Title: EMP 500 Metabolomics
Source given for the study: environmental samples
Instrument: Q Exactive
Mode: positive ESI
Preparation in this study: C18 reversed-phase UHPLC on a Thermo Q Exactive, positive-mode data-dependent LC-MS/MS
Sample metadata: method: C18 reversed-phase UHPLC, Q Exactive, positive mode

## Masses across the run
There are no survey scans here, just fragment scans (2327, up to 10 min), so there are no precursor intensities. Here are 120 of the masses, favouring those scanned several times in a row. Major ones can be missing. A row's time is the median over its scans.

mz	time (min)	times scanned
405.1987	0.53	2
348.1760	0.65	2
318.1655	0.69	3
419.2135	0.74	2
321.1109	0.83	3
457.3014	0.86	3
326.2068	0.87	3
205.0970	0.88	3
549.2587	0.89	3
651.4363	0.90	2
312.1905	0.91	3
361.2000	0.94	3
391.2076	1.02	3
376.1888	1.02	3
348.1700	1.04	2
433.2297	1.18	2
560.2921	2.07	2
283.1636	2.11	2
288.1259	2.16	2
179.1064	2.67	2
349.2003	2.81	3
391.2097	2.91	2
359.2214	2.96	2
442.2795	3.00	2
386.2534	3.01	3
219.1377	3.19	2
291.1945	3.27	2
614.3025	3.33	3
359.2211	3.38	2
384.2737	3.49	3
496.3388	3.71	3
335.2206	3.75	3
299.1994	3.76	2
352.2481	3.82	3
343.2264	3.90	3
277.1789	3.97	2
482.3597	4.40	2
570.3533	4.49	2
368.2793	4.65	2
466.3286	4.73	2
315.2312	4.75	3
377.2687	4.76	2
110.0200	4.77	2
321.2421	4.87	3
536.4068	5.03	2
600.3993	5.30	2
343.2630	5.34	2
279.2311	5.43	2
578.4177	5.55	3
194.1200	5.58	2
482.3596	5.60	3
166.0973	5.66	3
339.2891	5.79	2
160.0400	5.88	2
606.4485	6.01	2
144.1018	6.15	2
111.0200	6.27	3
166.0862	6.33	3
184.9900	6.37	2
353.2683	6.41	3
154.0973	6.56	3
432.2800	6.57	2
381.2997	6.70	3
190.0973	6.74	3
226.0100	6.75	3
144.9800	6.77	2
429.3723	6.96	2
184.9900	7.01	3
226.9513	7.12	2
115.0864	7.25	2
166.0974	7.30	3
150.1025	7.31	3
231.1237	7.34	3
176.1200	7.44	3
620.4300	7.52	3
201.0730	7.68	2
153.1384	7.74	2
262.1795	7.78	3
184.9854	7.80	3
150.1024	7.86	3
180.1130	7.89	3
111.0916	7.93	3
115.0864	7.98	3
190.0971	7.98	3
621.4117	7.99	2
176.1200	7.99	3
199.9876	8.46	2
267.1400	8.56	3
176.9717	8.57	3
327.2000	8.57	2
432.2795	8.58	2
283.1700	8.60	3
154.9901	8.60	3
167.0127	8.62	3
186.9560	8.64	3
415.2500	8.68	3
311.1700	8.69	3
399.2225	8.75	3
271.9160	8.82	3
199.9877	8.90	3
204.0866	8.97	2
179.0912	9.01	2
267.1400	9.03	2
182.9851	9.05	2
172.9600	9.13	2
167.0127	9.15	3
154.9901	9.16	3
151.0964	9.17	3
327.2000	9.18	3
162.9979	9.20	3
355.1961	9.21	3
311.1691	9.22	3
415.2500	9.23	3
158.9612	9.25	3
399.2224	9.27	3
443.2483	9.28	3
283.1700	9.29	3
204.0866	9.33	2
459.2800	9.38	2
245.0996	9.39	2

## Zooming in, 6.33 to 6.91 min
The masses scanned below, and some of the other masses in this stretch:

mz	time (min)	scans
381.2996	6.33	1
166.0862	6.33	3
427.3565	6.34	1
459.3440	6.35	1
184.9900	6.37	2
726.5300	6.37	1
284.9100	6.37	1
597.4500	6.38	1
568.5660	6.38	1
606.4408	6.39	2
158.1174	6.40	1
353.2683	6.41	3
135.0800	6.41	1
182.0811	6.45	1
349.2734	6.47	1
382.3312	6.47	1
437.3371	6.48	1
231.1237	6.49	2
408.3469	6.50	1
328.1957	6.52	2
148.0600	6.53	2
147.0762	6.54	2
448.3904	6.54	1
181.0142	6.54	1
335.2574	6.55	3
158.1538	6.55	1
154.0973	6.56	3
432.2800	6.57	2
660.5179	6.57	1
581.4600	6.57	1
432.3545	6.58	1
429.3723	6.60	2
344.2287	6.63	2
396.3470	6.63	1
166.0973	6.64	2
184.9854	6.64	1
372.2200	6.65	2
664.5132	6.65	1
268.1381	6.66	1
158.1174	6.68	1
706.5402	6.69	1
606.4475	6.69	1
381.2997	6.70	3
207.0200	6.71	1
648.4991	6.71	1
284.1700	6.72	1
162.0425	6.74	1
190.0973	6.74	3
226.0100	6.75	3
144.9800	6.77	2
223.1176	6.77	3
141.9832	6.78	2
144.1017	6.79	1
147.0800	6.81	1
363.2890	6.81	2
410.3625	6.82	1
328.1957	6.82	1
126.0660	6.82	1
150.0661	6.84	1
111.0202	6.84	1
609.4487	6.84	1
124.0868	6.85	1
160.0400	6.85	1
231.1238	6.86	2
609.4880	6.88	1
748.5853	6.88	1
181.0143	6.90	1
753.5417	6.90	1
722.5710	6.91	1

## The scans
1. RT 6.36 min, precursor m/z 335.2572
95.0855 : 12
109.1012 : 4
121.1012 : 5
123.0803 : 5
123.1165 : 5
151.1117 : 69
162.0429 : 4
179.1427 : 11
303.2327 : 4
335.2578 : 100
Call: C21H35O3+; most likely C21H34O3 as [M+H]+. No structure assigned.
Assigned peaks:
- 95.0855: C7H11+
- 109.1012: C8H13+
- 121.1012: C9H13+
- 123.0803: C8H11O+
- 123.1165: C9H15+
- 151.1117: C10H15O+
- 179.1427: C12H19O+
- 303.2327: C20H31O2+
- 335.2578: C21H35O3+ (precursor)
Chance of each structure for C21H34O3 [M+H]+:
- 16% CCCc1oc(C=CCCCCCCCCC(=O)OC)c(C)c1C (in silico)
- 3% COC(=O)CC(C)CCC1(C)C2=C(CCC1C)C(C)(C)C(=O)CC2
- 81% none of these

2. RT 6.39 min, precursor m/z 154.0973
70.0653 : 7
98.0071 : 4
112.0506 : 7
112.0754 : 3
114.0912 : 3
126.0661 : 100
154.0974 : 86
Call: Ion formula C7H12N3O+; adduct and structure open.
Assigned peaks:
- 70.0653: C4H8N+
- 112.0506: C4H6N3O+
- 126.0661: C5H8N3O+
- 154.0974: C7H12N3O+ (precursor)

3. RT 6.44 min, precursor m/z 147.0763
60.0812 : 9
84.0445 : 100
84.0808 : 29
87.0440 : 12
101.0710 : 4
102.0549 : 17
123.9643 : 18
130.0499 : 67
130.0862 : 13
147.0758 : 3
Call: [M+H]+ of C5H10N2O3; best candidate, uncertain: Glutamine, NC(=O)CCC(N)C(=O)O. Class: Carboxylic acids and derivatives.
Assigned peaks:
- 60.0812: C3H10N+
- 84.0445: C4H6NO+
- 87.0440: C4H7O2+
- 102.0549: C4H8NO2+
- 130.0499: C5H8NO3+
- 147.0758: C5H11N2O3+ (precursor)
Chance of each structure for C5H10N2O3 [M+H]+:
- 61% Glutamine, NC(=O)CCC(N)C(=O)O
- 39% none of these

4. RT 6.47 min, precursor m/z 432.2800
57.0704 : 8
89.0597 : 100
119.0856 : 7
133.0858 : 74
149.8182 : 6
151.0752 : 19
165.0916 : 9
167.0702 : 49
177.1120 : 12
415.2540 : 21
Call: [M+NH4]+ of C18H38O10, probably Nonaethylene glycol, OCCOCCOCCOCCOCCOCCOCCOCCOCCO.
Assigned peaks:
- 57.0704: C4H9+
- 89.0597: C4H9O2+ (piece *CCOCCO)
- 119.0856: C9H11+
- 133.0858: C6H13O3+ (piece *CCOCCOCCO)
- 151.0752: C9H11O2+
- 165.0916: C10H13O2+
- 167.0702: C9H11O3+
- 177.1120: C8H17O4+ (piece *CCOCCOCCOCCO)
- 415.2540: C18H39O10+
Chance of each structure for C18H38O10 [M+NH4]+:
- 83% Nonaethylene glycol, OCCOCCOCCOCCOCCOCCOCCOCCOCCO
- 17% none of these

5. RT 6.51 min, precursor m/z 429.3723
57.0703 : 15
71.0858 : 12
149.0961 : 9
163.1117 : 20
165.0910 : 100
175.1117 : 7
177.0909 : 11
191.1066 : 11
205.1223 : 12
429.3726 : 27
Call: Ion formula C29H49O2+; adduct and structure open.
Assigned peaks:
- 57.0703: C4H9+
- 71.0858: C5H11+
- 149.0961: C10H13O+
- 163.1117: C11H15O+
- 165.0910: C10H13O2+
- 175.1117: C12H15O+
- 177.0909: C11H13O2+
- 191.1066: C12H15O2+
- 205.1223: C13H17O2+
- 429.3726: C29H49O2+ (precursor)

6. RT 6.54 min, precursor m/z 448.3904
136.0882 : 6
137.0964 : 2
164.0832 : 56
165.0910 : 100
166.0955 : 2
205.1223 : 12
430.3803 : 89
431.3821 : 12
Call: Mass differences fit H2O to 430.3803. Ranked ion formulas (unconfirmed): C25H55NO3P+ 0.56; C27H50N3O2+ 0.24. Top candidate: [M+H]+ of C25H54NO3P. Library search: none.

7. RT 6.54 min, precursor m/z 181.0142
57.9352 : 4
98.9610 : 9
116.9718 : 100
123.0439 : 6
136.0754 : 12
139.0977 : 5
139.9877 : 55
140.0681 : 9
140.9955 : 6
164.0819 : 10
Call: Reads as inorganic or metal-containing ion.

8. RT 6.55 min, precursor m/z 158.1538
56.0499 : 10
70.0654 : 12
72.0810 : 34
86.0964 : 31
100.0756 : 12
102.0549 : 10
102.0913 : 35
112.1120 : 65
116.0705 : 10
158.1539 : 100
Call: C9H20NO+; most likely C9H19NO as [M+H]+. No structure assigned.
Assigned peaks:
- 56.0499: C3H6N+
- 70.0654: C4H8N+
- 72.0810: C4H10N+
- 86.0964: C5H12N+
- 100.0756: C5H10NO+
- 102.0913: C5H12NO+
- 112.1120: C7H14N+
- 158.1539: C9H20NO+ (precursor)

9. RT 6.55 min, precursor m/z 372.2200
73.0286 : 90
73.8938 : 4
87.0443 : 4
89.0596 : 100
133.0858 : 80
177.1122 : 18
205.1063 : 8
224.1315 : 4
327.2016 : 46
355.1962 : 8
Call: C15H34NO9+; most likely C15H30O9 as [M+NH4]+. No structure assigned.
Assigned peaks:
- 73.0286: C3H5O2+
- 87.0443: C4H7O2+
- 89.0596: C4H9O2+
- 133.0858: C6H13O3+
- 177.1122: C8H17O4+
- 327.2016: C14H31O8+
- 355.1962: C15H31O9+
Chance of each structure for C15H30O9 [M+NH4]+:
- 22% O=COCCOCCOCCOCCOCCOCCOCCO (in silico)
- 5% O=C(O)CCOCCOCCOCCOCCOCCOCCO
- 73% none of these

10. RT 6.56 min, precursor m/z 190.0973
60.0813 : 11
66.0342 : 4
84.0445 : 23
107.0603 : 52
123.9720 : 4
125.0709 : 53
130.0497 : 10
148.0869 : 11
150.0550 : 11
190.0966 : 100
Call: C10H12N3O+; most likely C10H11N3O as [M+H]+. No structure assigned.
Assigned peaks:
- 66.0342: C4H4N+
- 84.0445: C4H6NO+
- 107.0603: C6H7N2+
- 125.0709: C6H9N2O+
- 148.0869: C8H10N3+
- 190.0966: C10H12N3O+ (precursor)
Chance of each structure for C10H11N3O [M+H]+:
- 22% Cc1cc(C)n2c(=O)cc(C)nc2n1 (in silico)
- 78% none of these

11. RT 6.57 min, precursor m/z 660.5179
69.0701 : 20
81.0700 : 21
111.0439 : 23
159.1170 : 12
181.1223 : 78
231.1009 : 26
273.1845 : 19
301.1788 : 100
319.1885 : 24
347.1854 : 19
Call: Tentative composition C40H70NO6+.
Assigned peaks:
- 69.0701: C5H9+
- 81.0700: C6H9+
- 111.0439: C6H7O2+
- 159.1170: C12H15+
- 181.1223: C11H17O2+
- 231.1009: C14H15O3+
- 273.1845: C18H25O2+
- 301.1788: C19H25O3+
- 319.1885: C19H27O4+
- 347.1854: C20H27O5+
Chance of each structure for C40H66O6 [M+NH4]+:
- 11% Cc1c(C)c2c(c(C)c1OCC(=O)CC(CCC(=O)C(C)C)C(=O)O)CCC(C)(CCCC(C)CCCC(C)CCCC(C)C)O2
- 89% none of these

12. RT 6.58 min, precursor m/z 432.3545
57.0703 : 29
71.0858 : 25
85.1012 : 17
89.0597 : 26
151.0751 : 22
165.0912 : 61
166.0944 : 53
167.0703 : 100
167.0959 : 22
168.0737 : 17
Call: Tentative composition C28H47O3+. What was isolated is the M+1 isotope of that ion.

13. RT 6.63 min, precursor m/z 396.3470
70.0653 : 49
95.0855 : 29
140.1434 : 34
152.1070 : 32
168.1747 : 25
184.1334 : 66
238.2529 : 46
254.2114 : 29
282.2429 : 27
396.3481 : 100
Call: C24H46NO3+; most likely C24H45NO3 as [M+H]+. No structure assigned.
Assigned peaks:
- 70.0653: C4H8N+
- 95.0855: C7H11+
- 140.1434: C9H18N+
- 152.1070: C9H14NO+
- 168.1747: C11H22N+
- 184.1334: C10H18NO2+
- 238.2529: C16H32N+
- 254.2114: C15H28NO2+
- 282.2429: C17H32NO2+
- 396.3481: C24H46NO3+ (precursor)

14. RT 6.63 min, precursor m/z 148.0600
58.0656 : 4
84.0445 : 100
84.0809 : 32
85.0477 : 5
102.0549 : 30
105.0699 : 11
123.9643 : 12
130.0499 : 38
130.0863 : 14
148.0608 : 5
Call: Likely glutamic acid, NC(CCC(=O)O)C(=O)O or a close isomer (C5H9NO4, [M+H]+). Class: Carboxylic acids and derivatives.
Assigned peaks:
- 58.0656: C3H8N+
- 84.0445: C4H6NO+
- 102.0549: C4H8NO2+
- 130.0499: C5H8NO3+
- 148.0608: C5H10NO4+ (precursor)
Chance of each structure for C5H9NO4 [M+H]+:
- 48% glutamic acid, NC(CCC(=O)O)C(=O)O
- 52% none of these

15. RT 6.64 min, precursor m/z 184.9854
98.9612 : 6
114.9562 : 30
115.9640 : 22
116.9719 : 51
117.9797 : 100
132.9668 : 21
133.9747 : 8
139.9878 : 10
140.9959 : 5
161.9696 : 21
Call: Reads as inorganic or metal-containing ion.

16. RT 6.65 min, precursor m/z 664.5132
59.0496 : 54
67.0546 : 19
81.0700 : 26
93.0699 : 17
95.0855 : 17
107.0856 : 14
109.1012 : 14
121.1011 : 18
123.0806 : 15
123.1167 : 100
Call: Tentative composition C37H71NNaO7+. Another ion of the same compound would help confirm this.
Assigned peaks:
- 59.0496: C3H7O+
- 67.0546: C5H7+
- 81.0700: C6H9+
- 93.0699: C7H9+
- 95.0855: C7H11+
- 107.0856: C8H11+
- 109.1012: C8H13+
- 121.1011: C9H13+
- 123.0806: C8H11O+
- 123.1167: C9H15+

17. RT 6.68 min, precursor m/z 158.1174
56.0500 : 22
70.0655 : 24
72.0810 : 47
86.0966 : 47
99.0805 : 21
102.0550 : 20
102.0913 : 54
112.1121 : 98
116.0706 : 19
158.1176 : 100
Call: C8H16NO2+; most likely C8H15NO2 as [M+H]+. No structure assigned.
Assigned peaks:
- 56.0500: C3H6N+
- 70.0655: C4H8N+
- 72.0810: C4H10N+
- 86.0966: C5H12N+
- 99.0805: C6H11O+
- 102.0550: C4H8NO2+
- 102.0913: C5H12NO+
- 112.1121: C7H14N+
- 116.0706: C5H10NO2+
- 158.1176: C8H16NO2+ (precursor)

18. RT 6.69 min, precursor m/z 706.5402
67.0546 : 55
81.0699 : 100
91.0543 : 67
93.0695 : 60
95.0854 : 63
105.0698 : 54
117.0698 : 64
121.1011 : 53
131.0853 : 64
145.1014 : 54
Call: Ranked ion formulas (unconfirmed): C45H72NO5+ 0.54; C38H77NO8P+ 0.14. Top candidate: [M+NH4]+ of C45H68O5. Assuming C45H72NO5+: peaks explained: 145.1014 C11H13+, 131.0853 C10H11+, 121.1011 C9H13+, 117.0698 C9H9+, 105.0698 C8H9+, 95.0854 C7H11+, 93.0695 C7H9+, 91.0543 C7H7+, 81.0699 C6H9+, 67.0546 C5H7+. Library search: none.

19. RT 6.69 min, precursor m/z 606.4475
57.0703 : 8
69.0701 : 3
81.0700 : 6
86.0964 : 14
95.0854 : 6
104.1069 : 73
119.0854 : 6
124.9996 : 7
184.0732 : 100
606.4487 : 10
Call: Lipid: LPC 24:1 (C32H64NO7P, [M+H]+).
Assigned peaks:
- 57.0703: C4H9+
- 81.0700: C6H9+
- 86.0964: C5H12N+
- 95.0854: C7H11+
- 104.1069: C5H14NO+
- 119.0854: C9H11+
- 124.9996: C2H6O4P+
- 184.0732: C5H15NO4P+
- 606.4487: C32H65NO7P+ (precursor)

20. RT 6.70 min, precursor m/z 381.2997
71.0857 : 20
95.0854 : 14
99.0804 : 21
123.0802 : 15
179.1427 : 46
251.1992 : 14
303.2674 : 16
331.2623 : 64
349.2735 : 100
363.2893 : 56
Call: Ion formula C23H41O4+; adduct and structure open.
Assigned peaks:
- 71.0857: C5H11+
- 95.0854: C7H11+
- 99.0804: C6H11O+
- 123.0802: C8H11O+
- 179.1427: C12H19O+
- 251.1992: C16H27O2+
- 303.2674: C21H35O+
- 331.2623: C22H35O2+
- 349.2735: C22H37O3+
- 363.2893: C23H39O3+

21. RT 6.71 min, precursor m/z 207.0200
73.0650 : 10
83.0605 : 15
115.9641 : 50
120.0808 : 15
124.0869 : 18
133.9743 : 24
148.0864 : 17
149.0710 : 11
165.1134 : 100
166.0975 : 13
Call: No formula scored well. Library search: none.

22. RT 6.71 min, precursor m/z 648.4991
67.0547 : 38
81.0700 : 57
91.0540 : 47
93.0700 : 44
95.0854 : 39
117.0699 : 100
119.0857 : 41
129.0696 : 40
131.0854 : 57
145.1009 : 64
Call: Formula only (level 4): C42H62O4, [M+NH4]+.
Assigned peaks:
- 67.0547: C5H7+
- 81.0700: C6H9+
- 91.0540: C7H7+
- 93.0700: C7H9+
- 95.0854: C7H11+
- 117.0699: C9H9+
- 119.0857: C9H11+
- 129.0696: C10H9+
- 131.0854: C10H11+
- 145.1009: C11H13+

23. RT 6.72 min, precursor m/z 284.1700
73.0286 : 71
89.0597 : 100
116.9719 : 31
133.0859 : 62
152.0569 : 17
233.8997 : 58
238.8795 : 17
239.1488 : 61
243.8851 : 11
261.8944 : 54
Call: C11H26NO7+; most likely C11H22O7 as [M+NH4]+. No structure assigned. A better scan would help confirm this.
Assigned peaks:
- 73.0286: C3H5O2+
- 89.0597: C4H9O2+
- 133.0859: C6H13O3+
- 239.1488: C10H23O6+
Chance of each structure for C11H22O7 [M+NH4]+:
- 14% O=COCCOCCOCCOCCOCCO (in silico)
- 86% none of these

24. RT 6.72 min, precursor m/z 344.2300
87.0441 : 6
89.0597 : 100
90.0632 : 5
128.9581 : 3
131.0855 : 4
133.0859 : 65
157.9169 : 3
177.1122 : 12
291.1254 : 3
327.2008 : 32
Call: Low-mass fragments fit 133.0859 C6H13O3+, 89.0597 C4H9O2+, 87.0441 C4H7O2+. Often a marker: 133.0859 (polyethylene glycol unit), 89.0597 (polyethylene glycol unit); isomers are possible. No formula scored well. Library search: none.

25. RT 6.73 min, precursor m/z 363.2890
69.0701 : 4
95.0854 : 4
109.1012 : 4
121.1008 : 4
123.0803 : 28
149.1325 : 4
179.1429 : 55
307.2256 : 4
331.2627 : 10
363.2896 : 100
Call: Tentatively methyl 11-(3,4-dimethyl-5-pentylfuran-2-yl)undec-10-enoate, CCCCCc1oc(C=CCCCCCCCCC(=O)OC)c(C)c1C or a related isomer (C23H38O3, [M+H]+).
Assigned peaks:
- 69.0701: C5H9+
- 95.0854: C7H11+
- 109.1012: C8H13+
- 121.1008: C9H13+
- 123.0803: C8H11O+
- 149.1325: C11H17+
- 179.1429: C12H19O+
- 307.2256: C19H31O3+
- 331.2627: C22H35O2+
- 363.2896: C23H39O3+ (precursor)
Chance of each structure for C23H38O3 [M+H]+:
- 40% methyl 11-(3,4-dimethyl-5-pentylfuran-2-yl)undec-10-enoate, CCCCCc1oc(C=CCCCCCCCCC(=O)OC)c(C)c1C
- 60% none of these

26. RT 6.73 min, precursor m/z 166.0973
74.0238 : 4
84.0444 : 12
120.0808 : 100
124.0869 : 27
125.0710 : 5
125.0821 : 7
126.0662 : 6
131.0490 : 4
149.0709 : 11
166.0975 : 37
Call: Ion formula C8H12N3O+; adduct and structure open.

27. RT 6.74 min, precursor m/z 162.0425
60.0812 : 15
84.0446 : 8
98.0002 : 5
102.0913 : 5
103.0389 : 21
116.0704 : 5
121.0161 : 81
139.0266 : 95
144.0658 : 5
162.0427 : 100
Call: Likely calcium adduct ion: CaC2H10N4O2+.

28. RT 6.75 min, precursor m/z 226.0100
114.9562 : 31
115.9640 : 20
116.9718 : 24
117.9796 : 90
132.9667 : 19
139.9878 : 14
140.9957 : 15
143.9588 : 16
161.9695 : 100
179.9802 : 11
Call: Reads as inorganic or metal-containing ion.

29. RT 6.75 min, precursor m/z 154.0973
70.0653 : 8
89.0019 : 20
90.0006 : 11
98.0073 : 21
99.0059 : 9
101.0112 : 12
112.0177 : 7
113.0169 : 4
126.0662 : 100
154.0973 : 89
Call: C7H12N3O+; most likely C7H11N3O as [M+H]+. No structure assigned.
Assigned peaks:
- 70.0653: C4H8N+
- 126.0662: C5H8N3O+
- 154.0973: C7H12N3O+ (precursor)

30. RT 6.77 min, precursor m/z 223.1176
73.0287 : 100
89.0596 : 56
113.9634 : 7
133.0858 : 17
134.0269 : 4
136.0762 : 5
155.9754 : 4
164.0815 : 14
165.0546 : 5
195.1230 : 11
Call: [M+H]+ of C9H18O6, probably 2-[2-[2-(2-hydroxyethoxy)ethoxy]ethoxy]ethyl formate, O=COCCOCCOCCOCCO. A better scan would help confirm this.
Assigned peaks:
- 73.0287: C3H5O2+
- 89.0596: C4H9O2+ (piece *CCOCCO)
- 133.0858: C6H13O3+ (piece *CCOCCOCCO)
- 195.1230: C8H19O5+
Chance of each structure for C9H18O6 [M+H]+:
- 73% 2-[2-[2-(2-hydroxyethoxy)ethoxy]ethoxy]ethyl formate, O=COCCOCCOCCOCCO
- 27% none of these

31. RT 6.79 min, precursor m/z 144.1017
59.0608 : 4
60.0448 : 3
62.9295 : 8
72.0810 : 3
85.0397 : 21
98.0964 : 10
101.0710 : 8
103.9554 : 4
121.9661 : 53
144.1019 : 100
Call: Tentative composition C7H14NO2+.

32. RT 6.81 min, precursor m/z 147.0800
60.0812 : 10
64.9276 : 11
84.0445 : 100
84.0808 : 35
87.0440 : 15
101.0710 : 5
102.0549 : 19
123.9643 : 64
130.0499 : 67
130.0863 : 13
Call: Low-mass fragments fit 84.0808 C5H10N+. Often a marker: 84.0808 (lysine or pipecolate immonium); isomers are possible. No formula scored well. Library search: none.

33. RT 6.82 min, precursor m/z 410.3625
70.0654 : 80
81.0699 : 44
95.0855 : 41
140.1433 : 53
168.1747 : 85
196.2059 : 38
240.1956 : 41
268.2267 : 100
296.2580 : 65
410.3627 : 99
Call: C25H48NO3+; most likely C25H47NO3 as [M+H]+. No structure assigned.
Assigned peaks:
- 70.0654: C4H8N+
- 81.0699: C6H9+
- 95.0855: C7H11+
- 140.1433: C9H18N+
- 168.1747: C11H22N+
- 196.2059: C13H26N+
- 240.1956: C14H26NO2+
- 268.2267: C16H30NO2+
- 296.2580: C18H34NO2+
- 410.3627: C25H48NO3+ (precursor)

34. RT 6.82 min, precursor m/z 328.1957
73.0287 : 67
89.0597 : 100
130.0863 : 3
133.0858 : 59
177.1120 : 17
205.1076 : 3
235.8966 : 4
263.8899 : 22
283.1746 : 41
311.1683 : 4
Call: [M+NH4]+ of C13H26O8, probably O=COCCOCCOCCOCCOCCOCCO. Class: Carboxylic acids and derivatives.
Assigned peaks:
- 73.0287: C3H5O2+
- 89.0597: C4H9O2+ (piece *CCOCCO)
- 133.0858: C6H13O3+ (piece *CCOCCOCCO)
- 177.1120: C8H17O4+ (piece *CCOCCOCCOCCO)
- 283.1746: C12H27O7+
- 311.1683: C13H27O8+
Chance of each structure for C13H26O8 [M+NH4]+:
- 74% O=COCCOCCOCCOCCOCCOCCO
- 26% none of these

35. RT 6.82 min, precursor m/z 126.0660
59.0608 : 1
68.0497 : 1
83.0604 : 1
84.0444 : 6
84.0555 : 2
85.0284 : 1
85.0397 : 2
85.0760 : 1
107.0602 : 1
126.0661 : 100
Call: Ion formula C5H8N3O+; adduct and structure open.
Assigned peaks:
- 59.0608: C2H7N2+
- 68.0497: C4H6N+
- 83.0604: C4H7N2+
- 84.0444: C4H6NO+
- 84.0555: C3H6N3+
- 85.0397: C3H5N2O+
- 126.0661: C5H8N3O+ (precursor)

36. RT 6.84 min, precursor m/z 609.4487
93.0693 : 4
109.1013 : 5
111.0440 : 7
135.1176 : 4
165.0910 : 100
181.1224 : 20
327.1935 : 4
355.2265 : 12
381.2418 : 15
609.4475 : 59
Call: Ranked ion formulas (unconfirmed): C39H61O5+ 0.33. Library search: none.

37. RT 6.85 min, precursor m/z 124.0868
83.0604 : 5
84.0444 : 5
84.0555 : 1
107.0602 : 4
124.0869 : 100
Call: Ion formula C6H10N3+; adduct and structure open. Class: Diazines.
Assigned peaks:
- 83.0604: C4H7N2+
- 84.0555: C3H6N3+
- 107.0602: C6H7N2+
- 124.0869: C6H10N3+ (precursor)

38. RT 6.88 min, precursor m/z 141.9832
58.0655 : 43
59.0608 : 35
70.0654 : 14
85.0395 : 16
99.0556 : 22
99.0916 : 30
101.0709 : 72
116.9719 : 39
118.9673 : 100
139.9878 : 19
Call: Reads as inorganic or metal-containing ion.

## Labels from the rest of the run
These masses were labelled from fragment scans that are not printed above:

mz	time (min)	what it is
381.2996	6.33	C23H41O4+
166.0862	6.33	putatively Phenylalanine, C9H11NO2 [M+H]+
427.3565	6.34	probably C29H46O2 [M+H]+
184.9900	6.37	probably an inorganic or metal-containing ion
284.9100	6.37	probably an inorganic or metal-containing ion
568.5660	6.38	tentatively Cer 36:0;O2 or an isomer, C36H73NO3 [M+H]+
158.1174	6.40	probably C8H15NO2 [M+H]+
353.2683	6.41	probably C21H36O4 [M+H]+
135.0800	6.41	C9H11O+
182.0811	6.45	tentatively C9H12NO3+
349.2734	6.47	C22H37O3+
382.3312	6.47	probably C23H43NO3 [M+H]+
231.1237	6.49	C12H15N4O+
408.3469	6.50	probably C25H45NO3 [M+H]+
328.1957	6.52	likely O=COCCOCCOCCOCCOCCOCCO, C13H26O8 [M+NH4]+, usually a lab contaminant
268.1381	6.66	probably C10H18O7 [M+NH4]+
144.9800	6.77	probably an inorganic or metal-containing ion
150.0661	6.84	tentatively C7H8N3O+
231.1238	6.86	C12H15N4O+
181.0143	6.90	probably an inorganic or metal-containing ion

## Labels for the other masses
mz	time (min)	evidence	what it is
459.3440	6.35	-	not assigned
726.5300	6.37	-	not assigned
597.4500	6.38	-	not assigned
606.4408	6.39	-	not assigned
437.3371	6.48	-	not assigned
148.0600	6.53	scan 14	likely glutamic acid or an isomer, C5H9NO4 [M+H]+
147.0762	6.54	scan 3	tentatively Glutamine, C5H10N2O3 [M+H]+
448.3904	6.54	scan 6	not assigned
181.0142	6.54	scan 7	probably an inorganic or metal-containing ion
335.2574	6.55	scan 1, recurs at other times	probably C21H34O3 [M+H]+ (perhaps background, or a peak's tail)
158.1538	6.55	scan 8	probably C9H19NO [M+H]+
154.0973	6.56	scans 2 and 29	probably C7H11N3O [M+H]+
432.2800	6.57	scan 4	likely Nonaethylene glycol, C18H38O10 [M+NH4]+, usually a lab contaminant
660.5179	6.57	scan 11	tentatively C40H70NO6+
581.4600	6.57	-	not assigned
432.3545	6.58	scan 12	perhaps an isotope peak of C28H47O3+
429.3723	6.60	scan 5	C29H49O2+
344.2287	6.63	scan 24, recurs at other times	not assigned (perhaps background, or a peak's tail)
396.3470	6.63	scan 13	probably C24H45NO3 [M+H]+
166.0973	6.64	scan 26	probably C8H12N3O+
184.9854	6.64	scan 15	probably an inorganic or metal-containing ion
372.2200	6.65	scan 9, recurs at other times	probably C15H30O9 [M+NH4]+ (perhaps background, or a peak's tail)
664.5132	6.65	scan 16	tentatively C37H71NNaO7+
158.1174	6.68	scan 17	probably C8H15NO2 [M+H]+
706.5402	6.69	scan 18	not assigned
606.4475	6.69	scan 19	LPC 24:1, C32H64NO7P [M+H]+
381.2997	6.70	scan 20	C23H41O4+
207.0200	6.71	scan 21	not assigned
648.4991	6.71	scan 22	probably C42H62O4 [M+NH4]+
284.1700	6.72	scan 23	probably C11H22O7 [M+NH4]+
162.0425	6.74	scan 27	probably a calcium adduct ion
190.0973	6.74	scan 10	probably C10H11N3O [M+H]+
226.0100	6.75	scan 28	probably an inorganic or metal-containing ion
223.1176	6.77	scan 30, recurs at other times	likely 2-[2-[2-(2-hydroxyethoxy)ethoxy]ethoxy]ethyl formate, C9H18O6 [M+H]+, usually a lab contaminant (perhaps background, or a peak's tail)
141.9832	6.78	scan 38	probably an inorganic or metal-containing ion
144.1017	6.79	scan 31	tentatively C7H14NO2+
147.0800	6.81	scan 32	not assigned
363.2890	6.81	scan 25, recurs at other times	tentatively methyl 11-(3,4-dimethyl-5-pentylfuran-2-yl)undec-10-enoate or an isomer, C23H38O3 [M+H]+ (perhaps background, or a peak's tail)
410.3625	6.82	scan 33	probably C25H47NO3 [M+H]+
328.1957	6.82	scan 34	likely O=COCCOCCOCCOCCOCCOCCO, C13H26O8 [M+NH4]+, usually a lab contaminant
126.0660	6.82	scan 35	C5H8N3O+
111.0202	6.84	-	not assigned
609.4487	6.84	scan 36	not assigned
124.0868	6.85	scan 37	C6H10N3+
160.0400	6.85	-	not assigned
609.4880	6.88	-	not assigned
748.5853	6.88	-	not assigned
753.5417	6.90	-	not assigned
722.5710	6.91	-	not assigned